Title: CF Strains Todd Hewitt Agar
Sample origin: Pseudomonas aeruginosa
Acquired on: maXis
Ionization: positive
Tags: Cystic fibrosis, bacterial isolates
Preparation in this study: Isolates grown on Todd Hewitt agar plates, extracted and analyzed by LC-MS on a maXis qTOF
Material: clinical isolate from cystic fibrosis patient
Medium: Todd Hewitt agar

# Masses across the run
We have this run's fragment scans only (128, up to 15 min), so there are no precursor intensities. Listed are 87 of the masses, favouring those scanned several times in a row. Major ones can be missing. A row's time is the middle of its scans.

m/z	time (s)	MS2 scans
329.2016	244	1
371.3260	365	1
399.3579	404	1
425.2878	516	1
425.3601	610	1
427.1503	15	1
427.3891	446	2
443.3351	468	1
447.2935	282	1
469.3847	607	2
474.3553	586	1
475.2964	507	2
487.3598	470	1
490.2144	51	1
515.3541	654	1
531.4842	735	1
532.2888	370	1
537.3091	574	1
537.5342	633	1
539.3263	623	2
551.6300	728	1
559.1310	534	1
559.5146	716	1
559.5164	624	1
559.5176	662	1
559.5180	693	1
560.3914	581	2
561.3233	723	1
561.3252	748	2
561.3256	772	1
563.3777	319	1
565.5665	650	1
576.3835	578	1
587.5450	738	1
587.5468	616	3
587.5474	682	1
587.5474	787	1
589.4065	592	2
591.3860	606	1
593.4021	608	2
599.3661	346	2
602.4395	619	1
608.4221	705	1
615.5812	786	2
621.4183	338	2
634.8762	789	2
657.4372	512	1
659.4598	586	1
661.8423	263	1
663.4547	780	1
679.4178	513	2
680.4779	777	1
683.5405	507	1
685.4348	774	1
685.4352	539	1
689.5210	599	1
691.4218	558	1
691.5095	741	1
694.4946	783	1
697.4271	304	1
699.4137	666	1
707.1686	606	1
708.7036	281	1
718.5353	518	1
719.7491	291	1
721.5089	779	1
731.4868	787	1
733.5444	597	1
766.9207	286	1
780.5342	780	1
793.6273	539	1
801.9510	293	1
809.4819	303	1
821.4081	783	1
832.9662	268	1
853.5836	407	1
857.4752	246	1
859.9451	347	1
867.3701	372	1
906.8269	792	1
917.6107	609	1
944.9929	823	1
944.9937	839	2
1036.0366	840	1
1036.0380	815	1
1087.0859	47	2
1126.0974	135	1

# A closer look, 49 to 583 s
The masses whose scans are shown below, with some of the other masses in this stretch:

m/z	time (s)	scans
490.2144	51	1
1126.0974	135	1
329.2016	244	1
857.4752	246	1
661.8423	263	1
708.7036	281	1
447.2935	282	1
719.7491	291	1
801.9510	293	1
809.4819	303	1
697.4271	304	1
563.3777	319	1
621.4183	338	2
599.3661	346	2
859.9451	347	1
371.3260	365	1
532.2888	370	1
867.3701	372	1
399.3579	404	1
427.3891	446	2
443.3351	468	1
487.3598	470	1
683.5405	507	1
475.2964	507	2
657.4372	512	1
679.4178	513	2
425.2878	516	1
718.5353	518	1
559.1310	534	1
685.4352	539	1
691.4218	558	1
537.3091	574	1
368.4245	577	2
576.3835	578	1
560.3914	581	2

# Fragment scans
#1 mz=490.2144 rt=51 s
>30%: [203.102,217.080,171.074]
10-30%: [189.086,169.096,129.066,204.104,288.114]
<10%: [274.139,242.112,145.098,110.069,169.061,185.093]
Tentative composition C19H32N5O10+.
Peaks: 288.114: C6H18N5O8+; 274.139: C11H20N3O5+; 242.112: C10H16N3O4+; 217.080: C8H13N2O5+; 203.102: C8H15N2O4+; 189.086: C7H13N2O4+; 169.096: C8H13N2O2+; 169.061: C7H9N2O3+; 145.098: C6H13N2O2+; 129.066: C5H9N2O2+

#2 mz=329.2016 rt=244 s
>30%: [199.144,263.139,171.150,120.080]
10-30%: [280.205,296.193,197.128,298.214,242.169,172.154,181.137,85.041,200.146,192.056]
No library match. No confident formula. Small ions: 85.041 C3H5N2O+.

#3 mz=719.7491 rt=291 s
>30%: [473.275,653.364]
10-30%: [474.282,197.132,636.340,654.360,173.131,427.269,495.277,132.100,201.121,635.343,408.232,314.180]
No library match. No confident formula.

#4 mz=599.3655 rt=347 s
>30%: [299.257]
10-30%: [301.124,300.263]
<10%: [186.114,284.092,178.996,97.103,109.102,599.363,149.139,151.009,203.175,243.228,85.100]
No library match. No confident formula. Small ions: 149.139 C5H17N4O+, 109.102 C8H13+, 85.100 C6H13+.

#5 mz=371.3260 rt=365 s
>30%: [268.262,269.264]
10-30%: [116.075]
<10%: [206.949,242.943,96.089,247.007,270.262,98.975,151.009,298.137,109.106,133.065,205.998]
Tentative composition C21H43N2O3+.
Peaks: 268.262: C17H34NO+; 133.065: C9H9O+

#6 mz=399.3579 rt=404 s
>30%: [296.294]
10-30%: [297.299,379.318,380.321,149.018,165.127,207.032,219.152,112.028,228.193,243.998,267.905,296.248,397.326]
C23H47N2O3+; most likely C23H46N2O3 as [M+H]+. No structure assigned. Some main peaks are unassigned, so the spectrum may be mixed.

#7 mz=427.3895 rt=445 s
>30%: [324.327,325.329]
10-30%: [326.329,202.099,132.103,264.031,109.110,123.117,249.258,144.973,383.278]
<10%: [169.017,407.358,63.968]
Composition C25H51N2O3+; not identified further. This scan alone may not settle the call.

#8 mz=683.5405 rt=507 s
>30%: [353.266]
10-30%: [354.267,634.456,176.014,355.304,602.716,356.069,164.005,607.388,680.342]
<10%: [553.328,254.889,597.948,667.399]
Composition C38H76NaO8+; not identified further. This scan alone may not settle the call.

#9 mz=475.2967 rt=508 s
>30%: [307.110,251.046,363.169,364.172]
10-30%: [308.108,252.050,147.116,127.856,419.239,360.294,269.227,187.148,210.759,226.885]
Tentative composition C28H44O4P+. Class: Organic phosphoric acids and derivatives.
Peaks: 363.169: C20H28O4P+; 307.110: C16H20O4P+; 269.227: C20H29+; 251.046: C12H12O4P+; 187.148: C14H19+; 147.116: C11H15+
Chance of each structure for C28H43O4P [M+H]+: CC(C)(C)CC(C)(C)c1ccc(OP(=O)(O)Oc2ccc(C(C)(C)CC(C)(C)C)cc2)cc1: 25%; bis(2,4-ditert-butylphenyl) hydrogen phosphate, CC(C)(C)c1ccc(OP(=O)(O)Oc2ccc(C(C)(C)C)cc2C(C)(C)C)c(C(C)(C)C)c1: 10%; bis(4-tert-butylphenyl) 2-ethylhexyl phosphate, CCCCC(CC)COP(=O)(Oc1ccc(C(C)(C)C)cc1)Oc1ccc(C(C)(C)C)cc1: 7%; CC(C)C(c1ccc(OP(=O)(O)Oc2ccc(C(C(C)C)C(C)(C)C)cc2)cc1)C(C)(C)C: 4%; bis(4-octylphenyl) hydrogen phosphate, CCCCCCCCc1ccc(OP(=O)(O)Oc2ccc(CCCCCCCC)cc2)cc1: 3%; other: 51%

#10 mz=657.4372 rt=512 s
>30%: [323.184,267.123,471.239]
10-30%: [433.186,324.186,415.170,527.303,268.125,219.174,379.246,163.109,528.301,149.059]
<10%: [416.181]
[M+H]+ of C39H60O8; best candidate, uncertain: CC(C)(C)c1cc(CCC(=O)OCC(CO)(CO)COC(=O)CCc2cc(C(C)(C)C)c(O)c(C(C)(C)C)c2)cc(C(C)(C)C)c1O. Class: Benzene and substituted derivatives.
Peaks: 471.239: C27H35O7+; 433.186: C23H29O8+; 379.246: C22H35O5+; 323.184: C18H27O5+; 267.123: C14H19O5+; 219.174: C15H23O+; 149.059: C9H9O2+
Chance of each structure for C39H60O8 [M+H]+: CC(C)(C)c1cc(CCC(=O)OCC(CO)(CO)COC(=O)CCc2cc(C(C)(C)C)c(O)c(C(C)(C)C)c2)cc(C(C)(C)C)c1O: 61%; CC(C)(C)c1cc(CCC(=O)OCC(C)(COC(=O)CCc2cc(C(C)(C)C)c(O)c(C(C)(C)C)c2)C(O)O)cc(C(C)(C)C)c1O: 7%; other: 32%

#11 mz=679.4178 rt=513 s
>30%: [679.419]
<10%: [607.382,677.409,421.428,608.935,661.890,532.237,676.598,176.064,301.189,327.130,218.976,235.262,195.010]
Elutes with scan 10, and the two masses fit one molecule, C39H60O8, as [M+H]+ there and [M+Na]+ here. The ion is then C39H60NaO8+.

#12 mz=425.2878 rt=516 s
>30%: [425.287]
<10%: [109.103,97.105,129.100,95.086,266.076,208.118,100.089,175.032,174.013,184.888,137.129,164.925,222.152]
Tentative composition C22H42NaO6+. This ion alone may not settle the call.

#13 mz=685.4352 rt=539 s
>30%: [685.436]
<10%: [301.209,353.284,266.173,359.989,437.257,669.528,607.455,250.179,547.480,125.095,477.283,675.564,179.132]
Composition C42H63NaO4P+; not identified further. This ion alone may not settle the call.

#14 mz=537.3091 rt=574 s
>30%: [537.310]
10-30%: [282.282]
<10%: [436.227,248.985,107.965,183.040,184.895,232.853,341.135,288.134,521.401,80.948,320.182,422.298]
Tentative composition C31H47NaO4P+. This ion alone may not settle the call.

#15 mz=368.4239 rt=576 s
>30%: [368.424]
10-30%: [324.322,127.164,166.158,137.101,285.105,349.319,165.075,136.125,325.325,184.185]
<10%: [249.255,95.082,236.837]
Tentative composition C25H54N+. This scan alone may not settle the call.

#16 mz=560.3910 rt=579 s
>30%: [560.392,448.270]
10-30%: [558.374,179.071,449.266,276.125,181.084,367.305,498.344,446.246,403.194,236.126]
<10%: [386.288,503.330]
Tentative composition C31H55NNaO6+. This scan alone may not settle the call.

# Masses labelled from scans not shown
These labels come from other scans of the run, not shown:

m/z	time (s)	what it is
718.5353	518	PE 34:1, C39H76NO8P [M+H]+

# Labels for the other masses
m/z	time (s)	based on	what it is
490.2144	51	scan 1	tentatively C19H32N5O10+
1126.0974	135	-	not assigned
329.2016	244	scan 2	not assigned
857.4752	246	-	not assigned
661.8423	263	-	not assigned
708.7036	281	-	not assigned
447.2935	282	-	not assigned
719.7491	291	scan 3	not assigned
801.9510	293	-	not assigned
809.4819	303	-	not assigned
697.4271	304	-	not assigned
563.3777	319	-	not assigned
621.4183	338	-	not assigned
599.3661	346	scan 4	not assigned
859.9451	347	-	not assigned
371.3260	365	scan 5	tentatively C21H43N2O3+
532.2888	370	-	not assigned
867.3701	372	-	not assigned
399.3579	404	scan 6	probably C23H46N2O3 [M+H]+ (the spectrum may be mixed)
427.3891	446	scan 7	probably C25H51N2O3+
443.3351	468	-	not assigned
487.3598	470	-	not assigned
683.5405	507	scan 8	probably C38H76NaO8+
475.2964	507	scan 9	tentatively C28H44O4P+
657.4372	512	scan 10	tentatively CC(C)(C)c1cc(CCC(=O)OCC(CO)(CO)COC(=O)CCc2cc(C(C)(C)C)c(O)c(C(C)(C)C)c2)cc(C(C)(C)C)c1O, C39H60O8 [M+H]+, usually a lab contaminant
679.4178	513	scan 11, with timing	probably [M+Na]+ of the molecule that gives 657.4372 (C39H60O8), usually a lab contaminant
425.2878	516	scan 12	tentatively C22H42NaO6+
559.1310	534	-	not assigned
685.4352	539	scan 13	probably C42H63NaO4P+
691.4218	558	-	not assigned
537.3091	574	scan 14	tentatively C31H47NaO4P+
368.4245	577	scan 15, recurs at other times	tentatively C25H54N+ (perhaps background, or a peak's tail)
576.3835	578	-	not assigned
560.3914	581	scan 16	tentatively C31H55NNaO6+

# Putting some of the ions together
- At 512 s, 2 masses probably come from one molecule, tentatively CC(C)(C)c1cc(CCC(=O)OCC(CO)(CO)COC(=O)CCc2cc(C(C)(C)C)c(O)c(C(C)(C)C)c2)cc(C(C)(C)C)c1O (C39H60O8), usually a lab contaminant: 657.4372 [M+H]+ and 679.4178 [M+Na]+.